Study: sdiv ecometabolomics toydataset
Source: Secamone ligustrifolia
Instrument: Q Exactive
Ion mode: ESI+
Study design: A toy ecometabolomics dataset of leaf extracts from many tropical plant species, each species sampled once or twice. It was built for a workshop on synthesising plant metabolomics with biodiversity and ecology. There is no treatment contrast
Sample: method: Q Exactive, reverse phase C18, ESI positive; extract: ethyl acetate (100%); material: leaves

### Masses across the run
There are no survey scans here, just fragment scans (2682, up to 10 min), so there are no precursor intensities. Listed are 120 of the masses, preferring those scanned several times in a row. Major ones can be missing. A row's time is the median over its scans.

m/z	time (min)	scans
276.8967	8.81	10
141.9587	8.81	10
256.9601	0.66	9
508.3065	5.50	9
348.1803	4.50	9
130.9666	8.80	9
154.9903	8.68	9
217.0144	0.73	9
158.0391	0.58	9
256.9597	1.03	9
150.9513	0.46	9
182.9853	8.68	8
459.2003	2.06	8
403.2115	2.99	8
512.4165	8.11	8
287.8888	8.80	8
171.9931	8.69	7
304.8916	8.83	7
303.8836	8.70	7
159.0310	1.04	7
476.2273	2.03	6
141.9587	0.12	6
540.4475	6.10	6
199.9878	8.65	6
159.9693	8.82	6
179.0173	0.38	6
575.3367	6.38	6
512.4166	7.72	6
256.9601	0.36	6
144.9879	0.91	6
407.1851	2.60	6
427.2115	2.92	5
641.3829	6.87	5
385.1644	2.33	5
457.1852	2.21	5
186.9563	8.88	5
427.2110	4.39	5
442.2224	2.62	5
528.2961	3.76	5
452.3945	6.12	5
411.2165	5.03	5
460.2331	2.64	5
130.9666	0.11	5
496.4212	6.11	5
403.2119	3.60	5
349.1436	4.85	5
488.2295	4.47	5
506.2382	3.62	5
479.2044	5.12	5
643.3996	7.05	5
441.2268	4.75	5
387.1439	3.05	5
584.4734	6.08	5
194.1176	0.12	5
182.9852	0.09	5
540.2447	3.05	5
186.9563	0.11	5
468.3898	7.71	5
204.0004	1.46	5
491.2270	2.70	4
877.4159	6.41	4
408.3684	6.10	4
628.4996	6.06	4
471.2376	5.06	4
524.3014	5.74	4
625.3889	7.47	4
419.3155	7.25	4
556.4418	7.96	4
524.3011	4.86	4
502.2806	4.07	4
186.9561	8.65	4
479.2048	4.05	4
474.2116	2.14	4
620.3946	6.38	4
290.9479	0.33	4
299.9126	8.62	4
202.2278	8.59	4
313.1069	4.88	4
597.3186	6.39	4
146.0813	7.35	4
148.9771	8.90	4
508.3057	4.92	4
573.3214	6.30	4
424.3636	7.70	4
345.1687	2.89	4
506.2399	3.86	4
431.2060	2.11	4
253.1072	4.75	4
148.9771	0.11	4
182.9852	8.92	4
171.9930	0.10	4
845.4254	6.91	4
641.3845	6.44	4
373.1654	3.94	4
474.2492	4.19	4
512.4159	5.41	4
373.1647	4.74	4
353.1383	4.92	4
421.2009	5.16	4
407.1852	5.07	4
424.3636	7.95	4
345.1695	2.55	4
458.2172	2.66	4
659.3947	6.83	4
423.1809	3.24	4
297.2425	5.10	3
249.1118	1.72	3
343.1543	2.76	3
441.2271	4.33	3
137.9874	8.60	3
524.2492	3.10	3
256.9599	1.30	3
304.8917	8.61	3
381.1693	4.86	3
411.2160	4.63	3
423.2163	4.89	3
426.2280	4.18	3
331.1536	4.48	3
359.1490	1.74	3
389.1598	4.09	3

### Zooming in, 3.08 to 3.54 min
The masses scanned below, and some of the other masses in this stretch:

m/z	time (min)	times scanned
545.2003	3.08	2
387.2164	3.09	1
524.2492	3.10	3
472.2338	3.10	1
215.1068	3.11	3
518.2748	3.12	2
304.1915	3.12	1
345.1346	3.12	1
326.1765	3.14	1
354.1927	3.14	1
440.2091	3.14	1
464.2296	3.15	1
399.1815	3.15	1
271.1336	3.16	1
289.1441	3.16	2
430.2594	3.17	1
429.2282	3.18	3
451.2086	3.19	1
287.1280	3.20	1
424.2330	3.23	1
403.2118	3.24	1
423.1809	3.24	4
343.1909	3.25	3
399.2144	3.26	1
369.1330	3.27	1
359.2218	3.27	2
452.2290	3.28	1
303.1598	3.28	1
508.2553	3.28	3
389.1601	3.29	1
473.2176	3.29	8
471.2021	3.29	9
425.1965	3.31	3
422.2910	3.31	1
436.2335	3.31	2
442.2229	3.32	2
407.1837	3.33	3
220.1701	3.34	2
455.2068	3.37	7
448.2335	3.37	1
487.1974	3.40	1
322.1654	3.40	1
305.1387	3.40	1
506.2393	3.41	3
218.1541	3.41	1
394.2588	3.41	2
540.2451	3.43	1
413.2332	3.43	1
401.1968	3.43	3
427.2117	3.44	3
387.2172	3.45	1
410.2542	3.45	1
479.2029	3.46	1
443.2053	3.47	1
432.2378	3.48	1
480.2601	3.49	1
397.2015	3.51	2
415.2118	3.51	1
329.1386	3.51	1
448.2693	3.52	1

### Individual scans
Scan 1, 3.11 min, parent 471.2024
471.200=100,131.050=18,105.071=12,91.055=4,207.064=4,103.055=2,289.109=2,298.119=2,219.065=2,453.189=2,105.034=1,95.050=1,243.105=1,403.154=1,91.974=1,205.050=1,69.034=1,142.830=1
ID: Small ions: 105.071 C8H9+, 103.055 C8H7+, 95.050 C6H7O+, 91.055 C7H7+, 69.034 C4H5O+. Possible markers: 91.055 (benzyl or tropylium). Formula candidates: C27H27N4O4+ 0.25. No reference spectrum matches.

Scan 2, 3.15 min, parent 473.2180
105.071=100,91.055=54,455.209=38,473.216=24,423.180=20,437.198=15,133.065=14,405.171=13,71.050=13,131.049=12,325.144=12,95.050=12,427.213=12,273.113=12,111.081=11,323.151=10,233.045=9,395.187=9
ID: Composition C26H33O8+; not identified further.
Assigned peaks:
  473.216 C26H33O8+ (precursor)
  455.209 C26H31O7+ (loss of H2O)
  437.198 C26H29O6+ (loss of 2 H2O)
  427.213 C25H31O6+ (loss of CH2O2)
  405.171 C25H25O5+
  395.187 C24H27O5+ (loss of C2H6O3)
  325.144 C20H21O4+
  323.151 C17H23O6+
  273.113 C16H17O4+
  233.045 C12H9O5+
  133.065 C9H9O+
  131.049 C9H7O+
  111.081 C7H11O+
  105.071 C8H9+
  95.050 C6H7O+
  91.055 C7H7+
  71.050 C4H7O+

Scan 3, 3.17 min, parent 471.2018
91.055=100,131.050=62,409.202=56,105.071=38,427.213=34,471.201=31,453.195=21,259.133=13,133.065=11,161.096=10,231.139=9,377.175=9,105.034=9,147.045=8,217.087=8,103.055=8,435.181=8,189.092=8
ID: Likely formula C26H30O8 ([M+H]+, ion C26H31O8+).
Assigned peaks:
  471.201 C26H31O8+ (precursor)
  435.181 C26H27O6+ (loss of 2 H2O)
  427.213 C25H31O6+ (loss of CO2)
  409.202 C25H29O5+ (loss of CH2O3)
  377.175 C24H25O4+ (loss of C2H6O4)
  259.133 C16H19O3+
  231.139 C15H19O2+
  217.087 C13H13O3+
  189.092 C12H13O2+
  161.096 C11H13O+
  147.045 C9H7O2+
  133.065 C9H9O+
  131.050 C9H7O+
  105.071 C8H9+
  105.034 C7H5O+
  103.055 C8H7+
  91.055 C7H7+

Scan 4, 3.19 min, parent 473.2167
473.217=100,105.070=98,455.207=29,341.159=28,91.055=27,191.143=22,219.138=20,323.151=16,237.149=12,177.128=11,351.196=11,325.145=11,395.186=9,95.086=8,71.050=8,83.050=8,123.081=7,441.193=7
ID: Composition C26H33O8+; not identified further.
Assigned peaks:
  473.217 C26H33O8+ (precursor)
  455.207 C26H31O7+ (loss of H2O)
  441.193 C25H29O7+ (loss of CH4O)
  395.186 C24H27O5+ (loss of C2H6O3)
  351.196 C23H27O3+
  325.145 C20H21O4+
  323.151 C17H23O6+
  237.149 C14H21O3+
  219.138 C14H19O2+
  191.143 C13H19O+
  177.128 C12H17O+
  123.081 C8H11O+
  105.070 C8H9+
  95.086 C7H11+
  91.055 C7H7+
  83.050 C5H7O+
  71.050 C4H7O+

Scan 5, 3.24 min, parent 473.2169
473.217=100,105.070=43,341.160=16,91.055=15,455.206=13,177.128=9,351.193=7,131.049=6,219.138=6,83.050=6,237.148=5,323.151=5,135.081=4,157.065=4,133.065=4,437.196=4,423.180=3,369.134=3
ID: Composition C26H33O8+; not identified further.
Assigned peaks:
  473.217 C26H33O8+ (precursor)
  437.196 C26H29O6+ (loss of 2 H2O)
  369.134 C21H21O6+
  341.160 C17H25O7+
  323.151 C17H23O6+
  219.138 C14H19O2+
  177.128 C12H17O+
  157.065 C11H9O+
  135.081 C9H11O+
  133.065 C9H9O+
  131.049 C9H7O+
  105.070 C8H9+
  91.055 C7H7+
  83.050 C5H7O+

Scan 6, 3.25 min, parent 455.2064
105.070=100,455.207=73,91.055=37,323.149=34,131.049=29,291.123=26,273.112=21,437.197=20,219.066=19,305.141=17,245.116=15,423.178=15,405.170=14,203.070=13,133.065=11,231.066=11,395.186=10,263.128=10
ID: Composition C26H31O7+; not identified further.
Assigned peaks:
  455.207 C26H31O7+ (precursor)
  437.197 C26H29O6+ (loss of H2O)
  405.170 C25H25O5+
  395.186 C24H27O5+ (loss of C2H4O2)
  323.149 C17H23O6+
  291.123 C16H19O5+
  273.112 C16H17O4+
  263.128 C15H19O4+
  231.066 C13H11O4+
  219.066 C12H11O4+
  133.065 C9H9O+
  131.049 C9H7O+
  105.070 C8H9+
  91.055 C7H7+

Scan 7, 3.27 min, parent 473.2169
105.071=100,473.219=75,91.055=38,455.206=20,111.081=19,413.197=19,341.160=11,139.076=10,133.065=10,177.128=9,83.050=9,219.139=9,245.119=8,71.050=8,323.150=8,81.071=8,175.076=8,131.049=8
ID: Composition C26H33O8+; not identified further.
Assigned peaks:
  473.219 C26H33O8+ (precursor)
  413.197 C24H29O6+ (loss of C2H4O2)
  341.160 C17H25O7+
  323.150 C17H23O6+
  245.119 C15H17O3+
  219.139 C14H19O2+
  177.128 C12H17O+
  175.076 C11H11O2+
  139.076 C8H11O2+
  133.065 C9H9O+
  131.049 C9H7O+
  111.081 C7H11O+
  105.071 C8H9+
  91.055 C7H7+
  83.050 C5H7O+
  81.071 C6H9+
  71.050 C4H7O+

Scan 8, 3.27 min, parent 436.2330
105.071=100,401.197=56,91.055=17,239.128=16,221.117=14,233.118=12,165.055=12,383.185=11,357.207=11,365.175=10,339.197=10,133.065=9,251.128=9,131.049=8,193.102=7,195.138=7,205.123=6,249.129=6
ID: Tentative composition C23H34NO7+.
Assigned peaks:
  401.197 C23H29O6+ (loss of H2O + NH3)
  383.185 C23H27O5+ (loss of 2 H2O + NH3)
  365.175 C23H25O4+
  357.207 C22H29O4+ (loss of CH5NO3)
  339.197 C22H27O3+
  251.128 C14H19O4+
  233.118 C14H17O3+
  205.123 C13H17O2+
  195.138 C12H19O2+
  193.102 C15H13+
  165.055 C9H9O3+
  133.065 C9H9O+
  131.049 C9H7O+
  105.071 C8H9+
  91.055 C7H7+

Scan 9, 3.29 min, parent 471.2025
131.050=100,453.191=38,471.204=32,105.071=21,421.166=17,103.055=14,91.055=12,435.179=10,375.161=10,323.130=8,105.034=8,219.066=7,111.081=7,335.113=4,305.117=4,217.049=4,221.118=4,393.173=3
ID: Composition C26H31O8+; not identified further.
Assigned peaks:
  471.204 C26H31O8+ (precursor)
  453.191 C26H29O7+ (loss of H2O)
  421.166 C25H25O6+
  375.161 C24H23O4+
  335.113 C17H19O7+
  323.130 C20H19O4+
  219.066 C12H11O4+
  131.050 C9H7O+
  111.081 C7H11O+
  105.071 C8H9+
  105.034 C7H5O+
  103.055 C8H7+
  91.055 C7H7+

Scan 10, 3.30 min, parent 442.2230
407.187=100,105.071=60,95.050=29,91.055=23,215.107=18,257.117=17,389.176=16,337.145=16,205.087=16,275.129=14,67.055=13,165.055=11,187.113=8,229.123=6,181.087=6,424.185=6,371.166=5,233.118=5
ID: Likely formula C25H28O6 ([M+NH4]+, ion C25H32NO6+).
Assigned peaks:
  407.187 C25H27O5+ (loss of H2O + NH3)
  389.176 C25H25O4+ (loss of 2 H2O + NH3)
  371.166 C25H23O3+
  337.145 C21H21O4+
  275.129 C16H19O4+
  257.117 C16H17O3+
  233.118 C14H17O3+
  229.123 C15H17O2+
  215.107 C14H15O2+
  205.087 C12H13O3+
  187.113 C13H15O+
  181.087 C10H13O3+
  165.055 C9H9O3+
  105.071 C8H9+
  95.050 C6H7O+
  91.055 C7H7+
  67.055 C5H7+

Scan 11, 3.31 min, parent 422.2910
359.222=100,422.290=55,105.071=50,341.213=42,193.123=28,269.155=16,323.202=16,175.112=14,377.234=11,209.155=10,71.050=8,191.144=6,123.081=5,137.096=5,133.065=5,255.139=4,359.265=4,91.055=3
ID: Tentative composition C24H40NO5+.
Assigned peaks:
  422.290 C24H40NO5+ (precursor)
  377.234 C22H33O5+ (loss of C2H7N)
  359.222 C22H31O4+
  341.213 C22H29O3+
  323.202 C22H27O2+
  209.155 C13H21O2+
  193.123 C12H17O2+
  191.144 C13H19O+
  175.112 C12H15O+
  137.096 C9H13O+
  133.065 C9H9O+
  123.081 C8H11O+
  105.071 C8H9+
  71.050 C4H7O+

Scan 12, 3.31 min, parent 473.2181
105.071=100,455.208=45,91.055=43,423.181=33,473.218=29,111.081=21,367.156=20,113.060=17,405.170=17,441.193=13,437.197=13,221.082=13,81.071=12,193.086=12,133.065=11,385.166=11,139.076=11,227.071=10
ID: Composition C26H33O8+; not identified further.
Assigned peaks:
  473.218 C26H33O8+ (precursor)
  455.208 C26H31O7+ (loss of H2O)
  441.193 C25H29O7+ (loss of CH4O)
  437.197 C26H29O6+ (loss of 2 H2O)
  423.181 C25H27O6+
  405.170 C25H25O5+
  385.166 C22H25O6+ (loss of C4H8O2)
  367.156 C22H23O5+
  227.071 C14H11O3+
  221.082 C12H13O4+
  193.086 C11H13O3+
  139.076 C8H11O2+
  133.065 C9H9O+
  113.060 C6H9O2+
  111.081 C7H11O+
  105.071 C8H9+
  91.055 C7H7+
  81.071 C6H9+

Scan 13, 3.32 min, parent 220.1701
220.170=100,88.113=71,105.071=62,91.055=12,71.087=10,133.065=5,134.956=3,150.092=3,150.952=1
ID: Likely formula C14H21NO ([M+H]+, ion C14H22NO+).
Assigned peaks:
  220.170 C14H22NO+ (precursor)
  133.065 C9H9O+ (loss of C5H13N)
  105.071 C8H9+
  91.055 C7H7+
  88.113 C5H14N+
  71.087 C5H11+

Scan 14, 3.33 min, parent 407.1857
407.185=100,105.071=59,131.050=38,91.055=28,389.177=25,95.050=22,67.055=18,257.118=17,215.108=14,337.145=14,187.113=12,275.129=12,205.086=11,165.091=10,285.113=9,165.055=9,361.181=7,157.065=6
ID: Composition C25H27O5+; not identified further.
Assigned peaks:
  407.185 C25H27O5+ (precursor)
  389.177 C25H25O4+ (loss of H2O)
  361.181 C24H25O3+ (loss of CH2O2)
  337.145 C21H21O4+ (loss of C4H6O)
  285.113 C17H17O4+
  275.129 C16H19O4+
  257.118 C16H17O3+
  215.108 C14H15O2+
  205.086 C12H13O3+
  187.113 C13H15O+
  165.091 C10H13O2+
  165.055 C9H9O3+
  157.065 C11H9O+
  131.050 C9H7O+
  105.071 C8H9+
  95.050 C6H7O+
  91.055 C7H7+
  67.055 C5H7+

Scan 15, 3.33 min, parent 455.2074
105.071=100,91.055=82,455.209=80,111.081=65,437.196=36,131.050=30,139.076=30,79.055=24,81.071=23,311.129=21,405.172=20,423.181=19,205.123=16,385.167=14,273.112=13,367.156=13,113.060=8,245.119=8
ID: Composition C26H31O7+; not identified further.
Assigned peaks:
  455.209 C26H31O7+ (precursor)
  437.196 C26H29O6+ (loss of H2O)
  423.181 C25H27O6+ (loss of CH4O)
  405.172 C25H25O5+
  385.167 C22H25O6+ (loss of C4H6O)
  367.156 C22H23O5+ (loss of C4H8O2)
  311.129 C19H19O4+
  245.119 C15H17O3+
  205.123 C13H17O2+
  139.076 C8H11O2+
  131.050 C9H7O+
  113.060 C6H9O2+
  111.081 C7H11O+
  105.071 C8H9+
  91.055 C7H7+
  81.071 C6H9+
  79.055 C6H7+

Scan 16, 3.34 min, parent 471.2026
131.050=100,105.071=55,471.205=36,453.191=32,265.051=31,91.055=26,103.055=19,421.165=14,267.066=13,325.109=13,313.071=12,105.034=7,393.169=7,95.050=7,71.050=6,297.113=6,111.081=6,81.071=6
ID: Composition C26H31O8+; not identified further.
Assigned peaks:
  471.205 C26H31O8+ (precursor)
  453.191 C26H29O7+ (loss of H2O)
  421.165 C25H25O6+
  325.109 C19H17O5+
  313.071 C17H13O6+
  297.113 C18H17O4+
  267.066 C16H11O4+
  265.051 C16H9O4+
  131.050 C9H7O+
  111.081 C7H11O+
  105.071 C8H9+
  105.034 C7H5O+
  103.055 C8H7+
  95.050 C6H7O+
  91.055 C7H7+
  81.071 C6H9+
  71.050 C4H7O+

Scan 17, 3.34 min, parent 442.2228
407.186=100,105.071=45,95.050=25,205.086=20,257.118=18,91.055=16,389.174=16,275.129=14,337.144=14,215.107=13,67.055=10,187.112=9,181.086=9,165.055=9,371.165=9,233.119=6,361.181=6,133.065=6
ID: Likely formula C25H28O6 ([M+NH4]+, ion C25H32NO6+).
Assigned peaks:
  407.186 C25H27O5+ (loss of H2O + NH3)
  371.165 C25H23O3+
  361.181 C24H25O3+
  337.144 C21H21O4+
  275.129 C16H19O4+
  257.118 C16H17O3+
  233.119 C14H17O3+
  215.107 C14H15O2+
  205.086 C12H13O3+
  187.112 C13H15O+
  181.086 C10H13O3+
  165.055 C9H9O3+
  133.065 C9H9O+
  105.071 C8H9+
  95.050 C6H7O+
  91.055 C7H7+
  67.055 C5H7+

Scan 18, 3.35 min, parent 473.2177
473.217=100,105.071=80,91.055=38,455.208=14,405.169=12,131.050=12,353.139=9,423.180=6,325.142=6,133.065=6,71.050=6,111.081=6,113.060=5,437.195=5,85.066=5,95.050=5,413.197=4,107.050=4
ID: Composition C26H33O8+; not identified further.
Assigned peaks:
  473.217 C26H33O8+ (precursor)
  455.208 C26H31O7+ (loss of H2O)
  413.197 C24H29O6+ (loss of C2H4O2)
  353.139 C21H21O5+
  133.065 C9H9O+
  131.050 C9H7O+
  113.060 C6H9O2+
  111.081 C7H11O+
  107.050 C7H7O+
  105.071 C8H9+
  95.050 C6H7O+
  91.055 C7H7+
  85.066 C5H9O+
  71.050 C4H7O+

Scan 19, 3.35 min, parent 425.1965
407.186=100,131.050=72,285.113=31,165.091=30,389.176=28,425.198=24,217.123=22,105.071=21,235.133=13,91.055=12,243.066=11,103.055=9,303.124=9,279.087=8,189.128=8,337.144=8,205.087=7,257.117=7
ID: Composition C25H29O6+; not identified further.
Assigned peaks:
  425.198 C25H29O6+ (precursor)
  407.186 C25H27O5+ (loss of H2O)
  389.176 C25H25O4+ (loss of 2 H2O)
  337.144 C21H21O4+ (loss of C4H8O2)
  303.124 C17H19O5+
  285.113 C17H17O4+
  279.087 C14H15O6+
  257.117 C16H17O3+
  243.066 C14H11O4+
  235.133 C14H19O3+
  217.123 C14H17O2+
  205.087 C12H13O3+
  189.128 C13H17O+
  165.091 C10H13O2+
  131.050 C9H7O+
  105.071 C8H9+
  103.055 C8H7+
  91.055 C7H7+

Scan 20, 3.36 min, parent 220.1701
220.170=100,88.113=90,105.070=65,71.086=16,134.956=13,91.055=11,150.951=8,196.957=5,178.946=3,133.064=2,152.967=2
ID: Likely formula C14H21NO ([M+H]+, ion C14H22NO+).
Assigned peaks:
  220.170 C14H22NO+ (precursor)
  105.070 C8H9+
  91.055 C7H7+
  88.113 C5H14N+
  71.086 C5H11+

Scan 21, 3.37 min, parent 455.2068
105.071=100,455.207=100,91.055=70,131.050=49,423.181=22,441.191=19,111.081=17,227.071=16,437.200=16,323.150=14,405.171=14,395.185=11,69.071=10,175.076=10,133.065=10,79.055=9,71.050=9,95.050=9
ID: Composition C26H31O7+; not identified further.
Assigned peaks:
  455.207 C26H31O7+ (precursor)
  441.191 C25H29O7+ (loss of CH2)
  423.181 C25H27O6+ (loss of CH4O)
  405.171 C25H25O5+
  323.150 C17H23O6+
  227.071 C14H11O3+
  175.076 C11H11O2+
  133.065 C9H9O+
  131.050 C9H7O+
  111.081 C7H11O+
  105.071 C8H9+
  95.050 C6H7O+
  91.055 C7H7+
  79.055 C6H7+
  71.050 C4H7O+
  69.071 C5H9+

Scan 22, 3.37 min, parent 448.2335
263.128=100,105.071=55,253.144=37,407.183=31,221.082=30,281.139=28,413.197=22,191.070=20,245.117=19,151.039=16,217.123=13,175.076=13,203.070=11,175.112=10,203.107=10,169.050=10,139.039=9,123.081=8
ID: Tentative composition C24H34NO7+.
Assigned peaks:
  413.197 C24H29O6+ (loss of H2O + NH3)
  281.139 C15H21O5+
  263.128 C15H19O4+
  253.144 C14H21O4+
  221.082 C12H13O4+
  217.123 C14H17O2+
  203.107 C13H15O2+
  203.070 C12H11O3+
  191.070 C11H11O3+
  175.112 C12H15O+
  175.076 C11H11O2+
  169.050 C8H9O4+
  151.039 C8H7O3+
  139.039 C7H7O3+
  123.081 C8H11O+
  105.071 C8H9+

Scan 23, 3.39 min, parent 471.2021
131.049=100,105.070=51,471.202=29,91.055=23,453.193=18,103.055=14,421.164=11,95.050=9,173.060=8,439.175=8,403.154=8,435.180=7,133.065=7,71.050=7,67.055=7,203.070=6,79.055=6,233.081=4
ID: Composition C26H31O8+; not identified further.
Assigned peaks:
  471.202 C26H31O8+ (precursor)
  453.193 C26H29O7+ (loss of H2O)
  403.154 C25H23O5+
  173.060 C11H9O2+
  133.065 C9H9O+
  131.049 C9H7O+
  105.070 C8H9+
  103.055 C8H7+
  95.050 C6H7O+
  91.055 C7H7+
  79.055 C6H7+
  71.050 C4H7O+
  67.055 C5H7+

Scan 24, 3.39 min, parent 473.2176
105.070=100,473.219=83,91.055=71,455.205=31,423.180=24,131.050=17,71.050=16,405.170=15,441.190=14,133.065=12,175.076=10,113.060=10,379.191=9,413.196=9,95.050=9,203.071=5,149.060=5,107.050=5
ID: Composition C26H33O8+; not identified further.
Assigned peaks:
  473.219 C26H33O8+ (precursor)
  413.196 C24H29O6+ (loss of C2H4O2)
  405.170 C25H25O5+
  379.191 C24H27O4+ (loss of C2H6O4)
  203.071 C12H11O3+
  175.076 C11H11O2+
  149.060 C9H9O2+
  133.065 C9H9O+
  131.050 C9H7O+
  113.060 C6H9O2+
  107.050 C7H7O+
  105.070 C8H9+
  95.050 C6H7O+
  91.055 C7H7+
  71.050 C4H7O+

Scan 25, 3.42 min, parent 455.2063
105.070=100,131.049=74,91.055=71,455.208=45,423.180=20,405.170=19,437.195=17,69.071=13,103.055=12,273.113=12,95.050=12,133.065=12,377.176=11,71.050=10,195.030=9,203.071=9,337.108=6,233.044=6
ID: Composition C26H31O7+; not identified further.
Assigned peaks:
  455.208 C26H31O7+ (precursor)
  423.180 C25H27O6+ (loss of CH4O)
  405.170 C25H25O5+
  377.176 C24H25O4+ (loss of C2H6O3)
  337.108 C20H17O5+
  273.113 C16H17O4+
  203.071 C12H11O3+
  195.030 C9H7O5+
  133.065 C9H9O+
  131.049 C9H7O+
  105.070 C8H9+
  103.055 C8H7+
  95.050 C6H7O+
  91.055 C7H7+
  71.050 C4H7O+
  69.071 C5H9+

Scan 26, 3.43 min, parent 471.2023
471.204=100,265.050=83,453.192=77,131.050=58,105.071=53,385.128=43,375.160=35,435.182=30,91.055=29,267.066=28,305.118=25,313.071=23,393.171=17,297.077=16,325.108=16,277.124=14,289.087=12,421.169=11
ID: Tentative composition C26H31O8+.
Assigned peaks:
  471.204 C26H31O8+ (precursor)
  453.192 C26H29O7+ (loss of H2O)
  435.182 C26H27O6+ (loss of 2 H2O)
  393.171 C24H25O5+ (loss of C2H6O3)
  375.160 C24H23O4+
  325.108 C19H17O5+
  313.071 C17H13O6+
  305.118 C20H17O3+
  297.077 C17H13O5+
  277.124 C19H17O2+
  267.066 C16H11O4+
  265.050 C16H9O4+
  131.050 C9H7O+
  105.071 C8H9+
  91.055 C7H7+

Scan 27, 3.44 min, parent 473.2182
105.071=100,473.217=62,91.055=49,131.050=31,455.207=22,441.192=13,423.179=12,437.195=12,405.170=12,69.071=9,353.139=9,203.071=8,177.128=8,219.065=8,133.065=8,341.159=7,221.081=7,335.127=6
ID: Composition C26H33O8+; not identified further.
Assigned peaks:
  473.217 C26H33O8+ (precursor)
  455.207 C26H31O7+ (loss of H2O)
  441.192 C25H29O7+ (loss of CH4O)
  405.170 C25H25O5+
  353.139 C21H21O5+
  221.081 C12H13O4+
  219.065 C12H11O4+
  203.071 C12H11O3+
  177.128 C12H17O+
  133.065 C9H9O+
  131.050 C9H7O+
  105.071 C8H9+
  91.055 C7H7+
  69.071 C5H9+

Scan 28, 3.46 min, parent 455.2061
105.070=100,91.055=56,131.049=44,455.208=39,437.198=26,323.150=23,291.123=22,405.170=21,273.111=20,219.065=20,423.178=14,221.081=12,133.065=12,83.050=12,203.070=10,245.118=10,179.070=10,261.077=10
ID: Composition C26H31O7+; not identified further.
Assigned peaks:
  455.208 C26H31O7+ (precursor)
  437.198 C26H29O6+ (loss of H2O)
  405.170 C25H25O5+
  323.150 C17H23O6+
  261.077 C14H13O5+
  245.118 C15H17O3+
  221.081 C12H13O4+
  219.065 C12H11O4+
  133.065 C9H9O+
  131.049 C9H7O+
  105.070 C8H9+
  91.055 C7H7+
  83.050 C5H7O+

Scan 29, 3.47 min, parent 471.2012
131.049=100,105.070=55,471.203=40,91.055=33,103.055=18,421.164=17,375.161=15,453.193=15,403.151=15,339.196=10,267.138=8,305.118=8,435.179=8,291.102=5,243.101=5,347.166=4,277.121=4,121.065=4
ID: Composition C26H31O8+; not identified further.
Assigned peaks:
  471.203 C26H31O8+ (precursor)
  453.193 C26H29O7+ (loss of H2O)
  375.161 C24H23O4+
  347.166 C23H23O3+
  339.196 C22H27O3+
  305.118 C20H17O3+
  291.102 C19H15O3+
  267.138 C18H19O2+
  131.049 C9H7O+
  121.065 C8H9O+
  105.070 C8H9+
  103.055 C8H7+
  91.055 C7H7+

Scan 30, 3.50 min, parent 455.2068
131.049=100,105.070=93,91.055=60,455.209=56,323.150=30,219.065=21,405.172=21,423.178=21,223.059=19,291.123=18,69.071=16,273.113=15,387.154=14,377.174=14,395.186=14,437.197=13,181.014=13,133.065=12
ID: Composition C26H31O7+; not identified further.
Assigned peaks:
  455.209 C26H31O7+ (precursor)
  437.197 C26H29O6+ (loss of H2O)
  405.172 C25H25O5+
  395.186 C24H27O5+ (loss of C2H4O2)
  323.150 C17H23O6+
  291.123 C16H19O5+
  273.113 C16H17O4+
  181.014 C8H5O5+
  133.065 C9H9O+
  131.049 C9H7O+
  105.070 C8H9+
  91.055 C7H7+
  69.071 C5H9+

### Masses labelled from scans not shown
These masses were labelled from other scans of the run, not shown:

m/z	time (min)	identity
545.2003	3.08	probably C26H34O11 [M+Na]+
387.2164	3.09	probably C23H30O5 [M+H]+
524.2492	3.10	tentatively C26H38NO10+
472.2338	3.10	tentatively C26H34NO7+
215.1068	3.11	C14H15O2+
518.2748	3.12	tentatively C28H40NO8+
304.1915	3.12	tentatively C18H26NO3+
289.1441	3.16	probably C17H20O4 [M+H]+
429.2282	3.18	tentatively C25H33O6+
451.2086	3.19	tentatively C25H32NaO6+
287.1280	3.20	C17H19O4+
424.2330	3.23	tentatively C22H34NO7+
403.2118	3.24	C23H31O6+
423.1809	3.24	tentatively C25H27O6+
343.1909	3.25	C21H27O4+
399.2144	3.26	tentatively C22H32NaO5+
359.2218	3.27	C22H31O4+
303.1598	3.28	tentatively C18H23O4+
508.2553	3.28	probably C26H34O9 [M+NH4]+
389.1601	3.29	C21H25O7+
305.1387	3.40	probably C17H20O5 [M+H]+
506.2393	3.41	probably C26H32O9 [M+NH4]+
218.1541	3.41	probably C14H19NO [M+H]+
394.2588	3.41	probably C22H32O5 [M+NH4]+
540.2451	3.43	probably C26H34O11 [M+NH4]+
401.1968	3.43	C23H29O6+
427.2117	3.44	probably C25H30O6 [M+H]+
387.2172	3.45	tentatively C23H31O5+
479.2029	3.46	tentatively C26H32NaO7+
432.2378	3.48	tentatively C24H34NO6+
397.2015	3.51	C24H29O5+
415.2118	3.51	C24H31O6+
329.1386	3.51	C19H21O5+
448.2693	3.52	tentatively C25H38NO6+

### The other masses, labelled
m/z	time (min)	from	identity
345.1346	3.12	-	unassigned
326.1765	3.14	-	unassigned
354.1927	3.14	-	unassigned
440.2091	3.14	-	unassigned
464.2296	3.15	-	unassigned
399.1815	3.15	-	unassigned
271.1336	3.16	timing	probably [M+H-H2O]+ of the molecule that gives 289.1441 (C17H20O4)
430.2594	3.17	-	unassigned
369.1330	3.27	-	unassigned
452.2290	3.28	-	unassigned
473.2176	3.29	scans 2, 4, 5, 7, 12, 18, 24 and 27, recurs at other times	C26H33O8+ (perhaps background, or a peak's tail)
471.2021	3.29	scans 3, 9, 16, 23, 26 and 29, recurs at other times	probably C26H30O8 [M+H]+ (perhaps background, or a peak's tail)
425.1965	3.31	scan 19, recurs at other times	C25H29O6+ (perhaps background, or a peak's tail)
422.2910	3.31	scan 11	tentatively C24H40NO5+
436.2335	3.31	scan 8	tentatively C23H34NO7+
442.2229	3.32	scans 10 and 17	probably C25H28O6 [M+NH4]+
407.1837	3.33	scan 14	C25H27O5+
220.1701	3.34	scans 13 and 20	probably C14H21NO [M+H]+
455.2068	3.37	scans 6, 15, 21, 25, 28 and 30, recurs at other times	C26H31O7+ (perhaps background, or a peak's tail)
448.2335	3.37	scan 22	tentatively C24H34NO7+
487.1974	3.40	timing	probably [M+H-2H2O]+ of the molecule that gives 540.2451 (C26H34O11)
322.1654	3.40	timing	probably [M+NH4]+ of the molecule that gives 305.1387 (C17H20O5)
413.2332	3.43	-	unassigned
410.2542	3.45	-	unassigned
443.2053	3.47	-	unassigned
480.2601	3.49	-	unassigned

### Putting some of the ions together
- At 3.16 min, 2 masses probably come from one molecule, C17H20O4: 289.1441 [M+H]+ and 271.1336 [M+H-H2O]+.
- At 3.40 min, 2 masses probably come from one molecule, C17H20O5: 305.1387 [M+H]+ and 322.1654 [M+NH4]+.
- At 3.43 min, 2 masses probably come from one molecule, C26H34O11: 540.2451 [M+NH4]+ and 487.1974 [M+H-2H2O]+.